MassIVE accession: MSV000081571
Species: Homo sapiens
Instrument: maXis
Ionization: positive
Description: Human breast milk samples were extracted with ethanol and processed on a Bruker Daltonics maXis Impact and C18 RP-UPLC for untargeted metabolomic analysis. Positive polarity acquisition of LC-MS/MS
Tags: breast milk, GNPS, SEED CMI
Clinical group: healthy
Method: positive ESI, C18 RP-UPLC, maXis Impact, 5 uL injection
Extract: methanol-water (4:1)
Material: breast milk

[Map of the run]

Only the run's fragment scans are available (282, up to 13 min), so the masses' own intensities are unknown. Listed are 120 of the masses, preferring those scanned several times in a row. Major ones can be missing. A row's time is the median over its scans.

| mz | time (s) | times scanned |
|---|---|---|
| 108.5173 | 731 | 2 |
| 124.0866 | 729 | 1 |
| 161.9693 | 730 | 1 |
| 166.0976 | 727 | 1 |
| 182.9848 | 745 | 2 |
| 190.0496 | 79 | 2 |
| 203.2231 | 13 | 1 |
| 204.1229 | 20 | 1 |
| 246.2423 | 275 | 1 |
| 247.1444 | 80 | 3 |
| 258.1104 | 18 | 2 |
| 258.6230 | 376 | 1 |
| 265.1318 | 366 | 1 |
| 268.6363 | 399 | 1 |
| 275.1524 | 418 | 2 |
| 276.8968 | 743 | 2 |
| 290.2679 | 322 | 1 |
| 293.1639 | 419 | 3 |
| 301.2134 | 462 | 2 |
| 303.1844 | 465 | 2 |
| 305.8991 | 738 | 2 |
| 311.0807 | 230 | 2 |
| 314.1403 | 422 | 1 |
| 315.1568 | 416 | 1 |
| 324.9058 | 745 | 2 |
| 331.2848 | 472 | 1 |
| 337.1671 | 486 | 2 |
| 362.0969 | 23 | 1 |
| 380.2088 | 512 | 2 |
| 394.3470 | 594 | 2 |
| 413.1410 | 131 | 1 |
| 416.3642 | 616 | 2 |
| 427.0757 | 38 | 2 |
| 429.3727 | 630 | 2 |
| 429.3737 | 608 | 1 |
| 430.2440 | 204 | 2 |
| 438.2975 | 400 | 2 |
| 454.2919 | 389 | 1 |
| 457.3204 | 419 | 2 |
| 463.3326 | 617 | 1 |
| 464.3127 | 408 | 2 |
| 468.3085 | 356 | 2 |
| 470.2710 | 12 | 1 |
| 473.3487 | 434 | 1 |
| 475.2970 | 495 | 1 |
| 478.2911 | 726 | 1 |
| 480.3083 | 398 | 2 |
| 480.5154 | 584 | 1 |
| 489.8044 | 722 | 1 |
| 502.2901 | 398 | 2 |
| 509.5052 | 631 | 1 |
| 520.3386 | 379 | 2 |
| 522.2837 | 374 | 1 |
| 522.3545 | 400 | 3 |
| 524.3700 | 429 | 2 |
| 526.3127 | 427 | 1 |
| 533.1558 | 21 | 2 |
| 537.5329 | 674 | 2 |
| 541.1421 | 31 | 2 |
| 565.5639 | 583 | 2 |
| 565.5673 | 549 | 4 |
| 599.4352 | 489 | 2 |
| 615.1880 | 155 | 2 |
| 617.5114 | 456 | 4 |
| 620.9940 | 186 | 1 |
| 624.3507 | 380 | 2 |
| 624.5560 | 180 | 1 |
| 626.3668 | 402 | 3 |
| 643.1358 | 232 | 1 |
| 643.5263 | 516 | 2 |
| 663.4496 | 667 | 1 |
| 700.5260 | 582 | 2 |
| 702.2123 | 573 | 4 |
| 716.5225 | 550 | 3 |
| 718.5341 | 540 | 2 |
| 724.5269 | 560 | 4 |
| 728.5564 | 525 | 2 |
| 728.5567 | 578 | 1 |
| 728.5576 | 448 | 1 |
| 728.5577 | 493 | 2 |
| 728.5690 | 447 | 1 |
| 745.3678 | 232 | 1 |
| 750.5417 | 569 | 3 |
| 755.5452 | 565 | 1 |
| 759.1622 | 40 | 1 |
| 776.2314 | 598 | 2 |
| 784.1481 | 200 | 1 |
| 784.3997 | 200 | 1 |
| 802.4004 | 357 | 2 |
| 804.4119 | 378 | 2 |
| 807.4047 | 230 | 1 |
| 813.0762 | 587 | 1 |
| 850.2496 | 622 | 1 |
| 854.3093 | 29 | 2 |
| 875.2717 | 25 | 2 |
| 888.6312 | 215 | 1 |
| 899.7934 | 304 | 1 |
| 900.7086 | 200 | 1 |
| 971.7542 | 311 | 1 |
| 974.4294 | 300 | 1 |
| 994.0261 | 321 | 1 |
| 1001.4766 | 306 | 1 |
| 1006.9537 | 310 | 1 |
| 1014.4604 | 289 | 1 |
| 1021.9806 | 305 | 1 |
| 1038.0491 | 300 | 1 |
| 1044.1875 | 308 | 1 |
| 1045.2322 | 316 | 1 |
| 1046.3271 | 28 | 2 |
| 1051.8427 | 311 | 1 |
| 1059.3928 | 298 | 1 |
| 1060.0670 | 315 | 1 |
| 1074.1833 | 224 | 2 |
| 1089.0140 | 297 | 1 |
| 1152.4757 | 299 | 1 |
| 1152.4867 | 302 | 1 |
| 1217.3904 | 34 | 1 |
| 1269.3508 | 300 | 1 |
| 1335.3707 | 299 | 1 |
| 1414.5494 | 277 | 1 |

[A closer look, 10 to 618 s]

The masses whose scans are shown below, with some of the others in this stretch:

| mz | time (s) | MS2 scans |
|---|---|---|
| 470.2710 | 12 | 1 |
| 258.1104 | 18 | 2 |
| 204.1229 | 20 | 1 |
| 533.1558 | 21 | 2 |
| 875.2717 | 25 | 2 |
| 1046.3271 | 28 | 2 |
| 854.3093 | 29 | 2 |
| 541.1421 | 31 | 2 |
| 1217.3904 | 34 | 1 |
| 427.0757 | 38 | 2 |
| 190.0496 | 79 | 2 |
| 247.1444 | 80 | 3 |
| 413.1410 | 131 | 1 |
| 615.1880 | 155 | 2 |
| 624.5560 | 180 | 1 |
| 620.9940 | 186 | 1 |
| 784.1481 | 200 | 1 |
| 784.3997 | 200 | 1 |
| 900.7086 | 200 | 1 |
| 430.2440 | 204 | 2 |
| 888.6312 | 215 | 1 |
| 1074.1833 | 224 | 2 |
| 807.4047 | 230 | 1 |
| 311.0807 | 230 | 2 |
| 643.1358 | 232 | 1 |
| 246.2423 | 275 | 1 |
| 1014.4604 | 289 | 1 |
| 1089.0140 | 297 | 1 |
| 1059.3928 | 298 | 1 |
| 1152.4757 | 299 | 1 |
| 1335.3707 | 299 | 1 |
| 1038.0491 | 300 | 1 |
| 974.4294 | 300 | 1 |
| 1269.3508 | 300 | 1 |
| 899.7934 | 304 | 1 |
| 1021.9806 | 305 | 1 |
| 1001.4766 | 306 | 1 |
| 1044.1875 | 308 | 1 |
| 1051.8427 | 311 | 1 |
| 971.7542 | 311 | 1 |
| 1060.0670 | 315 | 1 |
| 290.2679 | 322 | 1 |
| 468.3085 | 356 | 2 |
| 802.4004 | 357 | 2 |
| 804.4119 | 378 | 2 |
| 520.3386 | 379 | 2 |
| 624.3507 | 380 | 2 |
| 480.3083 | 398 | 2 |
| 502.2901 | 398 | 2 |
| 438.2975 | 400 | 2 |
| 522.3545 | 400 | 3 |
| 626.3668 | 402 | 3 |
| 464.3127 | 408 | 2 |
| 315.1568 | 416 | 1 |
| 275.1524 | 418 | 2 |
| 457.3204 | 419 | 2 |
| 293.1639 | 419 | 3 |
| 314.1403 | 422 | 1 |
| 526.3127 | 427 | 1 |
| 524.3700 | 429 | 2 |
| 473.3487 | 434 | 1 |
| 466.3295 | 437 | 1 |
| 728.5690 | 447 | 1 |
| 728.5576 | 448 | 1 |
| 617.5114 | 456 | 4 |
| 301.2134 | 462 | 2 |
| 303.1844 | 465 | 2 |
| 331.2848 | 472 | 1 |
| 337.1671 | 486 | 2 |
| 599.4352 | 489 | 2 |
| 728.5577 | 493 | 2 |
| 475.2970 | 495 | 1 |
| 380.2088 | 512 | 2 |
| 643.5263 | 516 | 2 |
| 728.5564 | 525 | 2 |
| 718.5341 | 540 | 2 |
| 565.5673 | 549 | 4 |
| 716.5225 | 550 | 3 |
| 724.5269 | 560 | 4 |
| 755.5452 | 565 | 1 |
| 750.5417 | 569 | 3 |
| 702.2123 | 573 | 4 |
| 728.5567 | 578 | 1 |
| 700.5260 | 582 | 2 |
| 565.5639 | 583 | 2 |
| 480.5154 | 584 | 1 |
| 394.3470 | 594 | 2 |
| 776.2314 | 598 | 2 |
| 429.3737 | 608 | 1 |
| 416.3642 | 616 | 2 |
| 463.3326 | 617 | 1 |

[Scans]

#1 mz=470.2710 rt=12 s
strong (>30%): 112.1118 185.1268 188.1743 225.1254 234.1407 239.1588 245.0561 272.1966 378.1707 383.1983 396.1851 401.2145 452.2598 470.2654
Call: Neutral losses: H2O to 452.2598. Small ions: 112.1118 C7H14N+.

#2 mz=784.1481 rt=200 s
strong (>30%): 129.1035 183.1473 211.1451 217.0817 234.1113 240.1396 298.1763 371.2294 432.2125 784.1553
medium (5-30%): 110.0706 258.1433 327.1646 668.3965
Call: Small ions: 110.0706 C5H8N3+.

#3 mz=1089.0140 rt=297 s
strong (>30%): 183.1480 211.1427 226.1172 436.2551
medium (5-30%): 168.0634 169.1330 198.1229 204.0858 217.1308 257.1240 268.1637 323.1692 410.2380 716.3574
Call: No annotation.

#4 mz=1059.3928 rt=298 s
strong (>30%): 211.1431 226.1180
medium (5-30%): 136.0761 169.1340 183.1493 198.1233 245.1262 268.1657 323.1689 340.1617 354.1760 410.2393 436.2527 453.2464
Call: Small ions: 169.1340 C9H17N2O+, 136.0761 C8H10NO+.

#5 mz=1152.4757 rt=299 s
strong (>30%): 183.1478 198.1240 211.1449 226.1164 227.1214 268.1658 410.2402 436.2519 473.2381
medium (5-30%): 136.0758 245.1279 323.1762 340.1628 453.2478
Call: Small ions: 136.0758 C8H10NO+.

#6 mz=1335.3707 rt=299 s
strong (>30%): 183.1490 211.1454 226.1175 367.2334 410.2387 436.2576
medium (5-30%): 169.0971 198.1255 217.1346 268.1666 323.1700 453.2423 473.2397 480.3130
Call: Unknown.

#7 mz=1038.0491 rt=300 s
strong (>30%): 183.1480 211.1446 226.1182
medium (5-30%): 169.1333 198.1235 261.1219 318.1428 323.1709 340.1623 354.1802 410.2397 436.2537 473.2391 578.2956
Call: Unassigned.

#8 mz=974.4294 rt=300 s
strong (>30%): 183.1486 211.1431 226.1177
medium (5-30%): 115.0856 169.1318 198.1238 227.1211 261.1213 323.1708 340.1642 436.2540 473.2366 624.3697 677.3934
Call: Small ions: 115.0856 C5H11N2O+.

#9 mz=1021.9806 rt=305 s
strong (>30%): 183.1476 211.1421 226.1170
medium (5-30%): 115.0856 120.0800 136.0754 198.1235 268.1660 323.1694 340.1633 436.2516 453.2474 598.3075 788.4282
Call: Small ions: 120.0800 C8H10N+, 115.0856 C5H11N2O+.

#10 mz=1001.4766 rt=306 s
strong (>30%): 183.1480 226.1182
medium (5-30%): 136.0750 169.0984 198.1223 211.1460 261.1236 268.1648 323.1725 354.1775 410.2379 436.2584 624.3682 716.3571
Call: No annotation.

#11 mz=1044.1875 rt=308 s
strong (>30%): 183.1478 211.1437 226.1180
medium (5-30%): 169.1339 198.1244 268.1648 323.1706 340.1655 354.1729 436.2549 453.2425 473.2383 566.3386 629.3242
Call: Small ions: 169.1339 C9H17N2O+.

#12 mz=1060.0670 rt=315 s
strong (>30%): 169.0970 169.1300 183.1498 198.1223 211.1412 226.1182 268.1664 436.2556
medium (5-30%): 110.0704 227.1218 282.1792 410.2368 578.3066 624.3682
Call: Small ions: 110.0704 C5H8N3+.

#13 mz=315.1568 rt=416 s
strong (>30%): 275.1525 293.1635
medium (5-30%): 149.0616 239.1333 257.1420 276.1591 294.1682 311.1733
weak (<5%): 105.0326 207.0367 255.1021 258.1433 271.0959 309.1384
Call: Ion formula probably C19H23O4+. This spectrum alone may not be enough to confirm it. Much of the strong signal is not assigned to this ion.

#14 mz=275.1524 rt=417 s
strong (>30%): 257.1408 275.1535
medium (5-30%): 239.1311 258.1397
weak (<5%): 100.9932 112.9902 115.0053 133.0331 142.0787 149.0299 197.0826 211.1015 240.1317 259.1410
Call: Neutral losses: H2O to 257.1408, 2 H2O to 239.1311.

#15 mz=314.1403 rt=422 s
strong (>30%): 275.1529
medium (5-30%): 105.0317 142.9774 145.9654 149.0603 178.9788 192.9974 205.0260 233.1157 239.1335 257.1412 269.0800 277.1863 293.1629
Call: Ion formula probably C18H20NO4+. A better scan would help confirm this. Much of the strong signal is not assigned to this ion.

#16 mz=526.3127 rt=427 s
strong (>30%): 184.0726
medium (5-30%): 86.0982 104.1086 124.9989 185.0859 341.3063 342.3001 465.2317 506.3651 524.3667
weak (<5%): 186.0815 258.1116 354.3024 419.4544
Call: Tentatively the lipid LPS 18:0 (C24H48NO9P, [M+H]+). A better scan would help confirm this.
Fragment ions: 342.3001 C20H40NO3+; 341.3063 C21H41O3+; 184.0726 C5H15NO4P+; 124.9989 C2H6O4P+

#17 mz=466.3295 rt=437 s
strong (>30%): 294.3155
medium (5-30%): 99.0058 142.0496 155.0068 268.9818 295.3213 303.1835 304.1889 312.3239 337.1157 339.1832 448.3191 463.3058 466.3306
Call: Likely the lipid LPE O-18:1 (C23H48NO6P, [M+H]+).
Fragment ions: 466.3306 precursor; 448.3191 C23H47NO5P+; 312.3239 C20H42NO+; 294.3155 C20H40N+; 142.0496 C6H8NO3+

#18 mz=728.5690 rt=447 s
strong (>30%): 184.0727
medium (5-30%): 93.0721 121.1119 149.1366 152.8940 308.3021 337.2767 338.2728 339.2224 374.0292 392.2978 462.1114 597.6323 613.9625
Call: Ion formula probably C40H79N3O6P+.
Fragment ions: 184.0727 C5H15NO4P+

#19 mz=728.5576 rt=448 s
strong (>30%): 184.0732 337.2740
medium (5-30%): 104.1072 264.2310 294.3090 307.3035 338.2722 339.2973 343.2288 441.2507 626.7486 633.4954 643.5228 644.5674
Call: Ion formula probably C41H79NO7P+. Likely class: Glycerophospholipids.
Fragment ions: 337.2740 C21H37O3+; 264.2310 C17H30NO+; 184.0732 C5H15NO4P+; 104.1072 C5H14NO+

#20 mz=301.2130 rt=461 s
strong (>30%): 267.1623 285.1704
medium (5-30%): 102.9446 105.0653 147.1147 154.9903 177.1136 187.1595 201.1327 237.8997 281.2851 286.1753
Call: Ion formula probably C18H30NaO2+. A better scan would help confirm this. Much of the strong signal is not assigned to this ion.

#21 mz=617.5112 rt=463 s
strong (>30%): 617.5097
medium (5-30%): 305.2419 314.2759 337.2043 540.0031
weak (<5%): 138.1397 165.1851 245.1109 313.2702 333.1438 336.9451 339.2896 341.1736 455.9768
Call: Not annotated.

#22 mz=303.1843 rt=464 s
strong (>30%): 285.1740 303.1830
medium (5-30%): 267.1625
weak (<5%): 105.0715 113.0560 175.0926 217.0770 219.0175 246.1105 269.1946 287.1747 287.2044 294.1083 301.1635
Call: Neutral losses: H2O to 285.1740, 2 H2O to 267.1625.

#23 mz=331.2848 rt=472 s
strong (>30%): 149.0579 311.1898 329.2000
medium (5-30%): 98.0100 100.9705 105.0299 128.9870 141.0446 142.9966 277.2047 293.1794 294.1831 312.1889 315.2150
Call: Ion formula C19H39O4+; adduct and structure open. A better scan would help confirm this. Much of the strong signal is not assigned to this ion.

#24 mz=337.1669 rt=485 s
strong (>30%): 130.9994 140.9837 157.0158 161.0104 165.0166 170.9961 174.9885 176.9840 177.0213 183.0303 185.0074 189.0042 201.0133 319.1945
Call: Likely metal adduct ion. A better scan would help confirm this.

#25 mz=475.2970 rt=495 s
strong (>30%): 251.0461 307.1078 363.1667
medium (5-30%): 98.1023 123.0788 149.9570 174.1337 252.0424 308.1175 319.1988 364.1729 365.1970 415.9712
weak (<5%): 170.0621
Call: Likely formula C28H43O4P ([M+H]+, ion C28H44O4P+). Likely class: Organic phosphoric acids and derivatives.
Fragment ions: 308.1175 C16H21O4P+•; 307.1078 C16H20O4P+; 251.0461 C12H12O4P+

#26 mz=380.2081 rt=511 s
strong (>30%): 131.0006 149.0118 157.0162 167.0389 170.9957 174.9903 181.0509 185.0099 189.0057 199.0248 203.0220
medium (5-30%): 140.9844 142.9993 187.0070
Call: Likely metal adduct ion.

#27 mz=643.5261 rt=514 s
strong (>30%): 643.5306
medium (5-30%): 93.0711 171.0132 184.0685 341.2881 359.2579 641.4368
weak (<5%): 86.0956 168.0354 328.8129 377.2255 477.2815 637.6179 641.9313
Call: Small ions: 86.0956 C5H12N+.

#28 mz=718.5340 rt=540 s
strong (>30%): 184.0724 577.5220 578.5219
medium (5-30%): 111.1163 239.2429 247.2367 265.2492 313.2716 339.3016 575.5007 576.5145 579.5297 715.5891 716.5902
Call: Ion formula probably C39H77NO8P+.

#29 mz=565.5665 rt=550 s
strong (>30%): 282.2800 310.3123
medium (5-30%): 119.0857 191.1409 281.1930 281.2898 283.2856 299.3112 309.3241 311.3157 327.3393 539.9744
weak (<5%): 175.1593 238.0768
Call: Ion formula C36H73N2O2+; adduct and structure open. A better scan would help confirm this.

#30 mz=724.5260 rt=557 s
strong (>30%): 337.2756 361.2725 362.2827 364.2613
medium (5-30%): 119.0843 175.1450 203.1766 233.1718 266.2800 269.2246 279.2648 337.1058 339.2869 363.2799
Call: Likely formula C41H74NO7P ([M+H]+, ion C41H75NO7P+). Likely class: Glycerophospholipids.
Fragment ions: 361.2725 C23H37O3+; 339.2869 C21H39O3+; 337.2756 C24H35N+•; 269.2246 C20H29+

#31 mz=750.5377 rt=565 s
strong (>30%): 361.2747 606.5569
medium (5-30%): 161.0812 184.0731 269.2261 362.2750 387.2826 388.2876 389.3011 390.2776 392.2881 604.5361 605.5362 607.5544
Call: Ion formula C43H77NO7P+; adduct and structure open. Likely class: Glycerophospholipids. A better scan would help confirm this.
Fragment ions: 361.2747 C23H37O3+; 269.2261 C20H29+; 184.0731 C5H15NO4P+; 161.0812 C7H13O4+

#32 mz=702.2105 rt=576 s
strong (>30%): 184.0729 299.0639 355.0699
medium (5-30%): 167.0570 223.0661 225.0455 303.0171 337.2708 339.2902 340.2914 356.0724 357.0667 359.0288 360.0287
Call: Likely siloxane background ion.

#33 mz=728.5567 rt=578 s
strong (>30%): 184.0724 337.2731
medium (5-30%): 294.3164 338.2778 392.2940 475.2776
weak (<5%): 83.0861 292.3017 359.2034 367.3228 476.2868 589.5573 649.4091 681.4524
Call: Ion formula probably C41H79NO7P+. Likely class: Glycerophospholipids.
Fragment ions: 589.5573 C39H73O3+; 337.2731 C21H37O3+; 294.3164 C20H40N+; 184.0724 C5H15NO4P+

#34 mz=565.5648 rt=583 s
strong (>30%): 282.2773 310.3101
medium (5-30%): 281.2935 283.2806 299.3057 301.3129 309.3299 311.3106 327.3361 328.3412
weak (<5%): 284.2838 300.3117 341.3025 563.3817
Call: Likely N-[2-(hexadecanoylamino)ethyl]octadecanamide, CCCCCCCCCCCCCCCCCC(=O)NCCNC(=O)CCCCCCCCCCCCCCC or a close isomer (C36H72N2O2, [M+H]+). Likely class: Fatty Acyls.
Fragment ions: 327.3361 C20H43N2O+; 310.3101 C20H40NO+; 299.3057 C18H39N2O+; 282.2773 C18H36NO+; 281.2935 C18H37N2+

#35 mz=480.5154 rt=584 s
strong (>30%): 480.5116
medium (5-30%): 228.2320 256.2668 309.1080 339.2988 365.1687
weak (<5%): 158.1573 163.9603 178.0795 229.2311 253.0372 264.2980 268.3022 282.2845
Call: Ion formula probably C32H66NO+. A better scan would help confirm this.

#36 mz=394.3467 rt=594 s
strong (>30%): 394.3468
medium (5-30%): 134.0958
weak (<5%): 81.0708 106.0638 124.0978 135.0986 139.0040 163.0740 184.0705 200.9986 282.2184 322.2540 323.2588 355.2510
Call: Likely DODPA, CC(C)(C)CC(C)(C)c1ccc(Nc2ccc(C(C)(C)CC(C)(C)C)cc2)cc1 or a close isomer (C28H43N, [M+H]+). A better scan would help confirm this.
Possible structures for C28H43N [M+H]+ (probability): 43% DODPA, CC(C)(C)CC(C)(C)c1ccc(Nc2ccc(C(C)(C)CC(C)(C)C)cc2)cc1; 12% CCCCCC(C)(C)c1ccc(Nc2ccc(C(C)(C)CCCCC)cc2)cc1; 4% CCC(C)(C)C(C)(C)c1ccc(Nc2ccc(C(C)(C)C(C)(C)CC)cc2)cc1; 3% CCCC(C)C(C)(C)c1ccc(Nc2ccc(C(C)(C)C(C)CCC)cc2)cc1; 38% other
Fragment ions: 394.3468 precursor; 323.2588 C23H33N+•; 322.2540 C23H32N+; 134.0958 C9H12N+

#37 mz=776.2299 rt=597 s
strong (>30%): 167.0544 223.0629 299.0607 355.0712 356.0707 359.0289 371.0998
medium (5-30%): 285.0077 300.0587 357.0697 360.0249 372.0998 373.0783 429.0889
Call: Likely siloxane background ion.

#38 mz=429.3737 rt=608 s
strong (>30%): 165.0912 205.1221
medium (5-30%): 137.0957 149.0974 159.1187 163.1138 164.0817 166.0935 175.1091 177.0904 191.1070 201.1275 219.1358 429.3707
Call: Ion formula C29H49O2+; adduct and structure open. A better scan would help confirm this.
Fragment ions: 429.3707 precursor; 205.1221 C13H17O2+; 201.1275 C14H17O+; 191.1070 C12H15O2+; 177.0904 C11H13O2+; 165.0912 C10H13O2+; 137.0957 C9H13O+

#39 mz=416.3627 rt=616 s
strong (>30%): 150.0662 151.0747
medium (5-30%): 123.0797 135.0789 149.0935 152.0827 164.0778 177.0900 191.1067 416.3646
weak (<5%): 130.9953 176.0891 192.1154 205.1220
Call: Ranked ion formulas (unconfirmed): C26H46N3O+, score 0.20.

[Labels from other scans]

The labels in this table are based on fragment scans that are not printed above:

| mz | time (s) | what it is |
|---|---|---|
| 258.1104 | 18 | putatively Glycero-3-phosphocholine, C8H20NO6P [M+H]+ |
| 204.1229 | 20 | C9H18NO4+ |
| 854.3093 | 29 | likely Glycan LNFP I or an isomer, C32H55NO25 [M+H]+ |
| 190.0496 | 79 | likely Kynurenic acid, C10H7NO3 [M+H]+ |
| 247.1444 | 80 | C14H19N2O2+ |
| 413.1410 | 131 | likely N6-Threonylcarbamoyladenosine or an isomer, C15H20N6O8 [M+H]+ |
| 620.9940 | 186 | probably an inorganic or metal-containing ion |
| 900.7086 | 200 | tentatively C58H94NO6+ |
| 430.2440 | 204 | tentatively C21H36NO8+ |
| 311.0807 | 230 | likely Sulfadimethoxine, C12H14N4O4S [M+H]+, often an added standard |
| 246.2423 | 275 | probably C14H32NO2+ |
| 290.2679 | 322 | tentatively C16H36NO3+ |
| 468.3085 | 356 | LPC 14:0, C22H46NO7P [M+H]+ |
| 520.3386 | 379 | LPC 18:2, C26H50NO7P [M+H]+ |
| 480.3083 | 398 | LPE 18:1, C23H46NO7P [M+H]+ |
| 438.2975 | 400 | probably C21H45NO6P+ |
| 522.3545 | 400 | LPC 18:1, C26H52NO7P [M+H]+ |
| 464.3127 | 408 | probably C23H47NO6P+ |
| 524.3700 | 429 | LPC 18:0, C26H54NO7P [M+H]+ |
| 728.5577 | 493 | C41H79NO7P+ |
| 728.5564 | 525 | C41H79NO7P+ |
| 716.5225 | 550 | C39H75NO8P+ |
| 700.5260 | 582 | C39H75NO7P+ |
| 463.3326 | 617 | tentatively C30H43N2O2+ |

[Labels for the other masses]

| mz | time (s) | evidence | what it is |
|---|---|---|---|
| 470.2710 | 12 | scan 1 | unassigned |
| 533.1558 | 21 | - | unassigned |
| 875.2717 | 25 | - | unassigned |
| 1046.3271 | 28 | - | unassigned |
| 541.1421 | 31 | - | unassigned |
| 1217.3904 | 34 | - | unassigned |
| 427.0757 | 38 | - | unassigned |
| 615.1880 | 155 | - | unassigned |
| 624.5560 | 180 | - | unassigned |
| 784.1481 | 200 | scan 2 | unassigned |
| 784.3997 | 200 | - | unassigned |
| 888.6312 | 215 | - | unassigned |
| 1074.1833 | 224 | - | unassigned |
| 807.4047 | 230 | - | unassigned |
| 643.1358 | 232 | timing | probably [2M+Na]+ of the molecule that gives 311.0807 (likely Sulfadimethoxine), often an added standard |
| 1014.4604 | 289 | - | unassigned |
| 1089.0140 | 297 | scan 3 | unassigned |
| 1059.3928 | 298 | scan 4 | unassigned |
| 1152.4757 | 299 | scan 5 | unassigned |
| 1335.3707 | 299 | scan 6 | unassigned |
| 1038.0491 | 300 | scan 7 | unassigned |
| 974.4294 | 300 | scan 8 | unassigned |
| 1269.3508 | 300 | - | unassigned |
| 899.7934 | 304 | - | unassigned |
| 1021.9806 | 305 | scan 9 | unassigned |
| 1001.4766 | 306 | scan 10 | unassigned |
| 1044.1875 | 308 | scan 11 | unassigned |
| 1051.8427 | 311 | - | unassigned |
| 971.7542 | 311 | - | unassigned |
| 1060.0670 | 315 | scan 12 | unassigned |
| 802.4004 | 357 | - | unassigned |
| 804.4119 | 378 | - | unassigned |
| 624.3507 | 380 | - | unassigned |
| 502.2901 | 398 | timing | probably [M+Na]+ of the molecule that gives 480.3083 (LPE 18:1) |
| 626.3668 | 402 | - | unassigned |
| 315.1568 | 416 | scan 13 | tentatively C19H23O4+ (the spectrum may be mixed) |
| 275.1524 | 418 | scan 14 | unassigned |
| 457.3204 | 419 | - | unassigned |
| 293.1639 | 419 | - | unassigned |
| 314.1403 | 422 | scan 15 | tentatively C18H20NO4+ (the spectrum may be mixed) |
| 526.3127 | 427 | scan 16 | tentatively LPS 18:0, C24H48NO9P [M+H]+ |
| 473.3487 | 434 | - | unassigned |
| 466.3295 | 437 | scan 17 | likely LPE O-18:1, C23H48NO6P [M+H]+ |
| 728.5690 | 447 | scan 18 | tentatively C40H79N3O6P+ |
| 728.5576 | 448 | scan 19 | tentatively C41H79NO7P+ |
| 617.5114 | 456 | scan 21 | unassigned |
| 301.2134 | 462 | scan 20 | tentatively C18H30NaO2+ (the spectrum may be mixed) |
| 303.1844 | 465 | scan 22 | unassigned |
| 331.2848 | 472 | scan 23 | probably C19H39O4+ (the spectrum may be mixed) |
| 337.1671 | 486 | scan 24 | probably a metal adduct ion |
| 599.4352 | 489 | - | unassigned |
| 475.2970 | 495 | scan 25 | probably C28H43O4P [M+H]+ |
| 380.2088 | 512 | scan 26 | probably a metal adduct ion |
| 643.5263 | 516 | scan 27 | unassigned |
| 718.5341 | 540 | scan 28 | tentatively C39H77NO8P+ |
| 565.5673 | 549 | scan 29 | probably C36H73N2O2+ |
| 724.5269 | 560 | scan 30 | probably C41H74NO7P [M+H]+ |
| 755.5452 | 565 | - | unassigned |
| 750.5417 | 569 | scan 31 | probably C43H77NO7P+ |
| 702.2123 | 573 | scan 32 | probably a siloxane background ion |
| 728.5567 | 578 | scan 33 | tentatively C41H79NO7P+ |
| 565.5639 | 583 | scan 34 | likely N-[2-(hexadecanoylamino)ethyl]octadecanamide or an isomer, C36H72N2O2 [M+H]+, usually a lab contaminant |
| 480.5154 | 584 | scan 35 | tentatively C32H66NO+ |
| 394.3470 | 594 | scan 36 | likely DODPA or an isomer, C28H43N [M+H]+, usually a lab contaminant |
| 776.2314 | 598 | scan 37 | probably a siloxane background ion |
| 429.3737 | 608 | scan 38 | probably C29H49O2+ |
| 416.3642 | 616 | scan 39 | unassigned |

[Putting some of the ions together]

- At 230 s, 2 masses probably come from one molecule, likely Sulfadimethoxine (C12H14N4O4S), often an added standard: 311.0807 [M+H]+ and 643.1358 [2M+Na]+.
- At 398 s, 2 masses probably come from one molecule, LPE 18:1 (C23H46NO7P): 480.3083 [M+H]+ and 502.2901 [M+Na]+.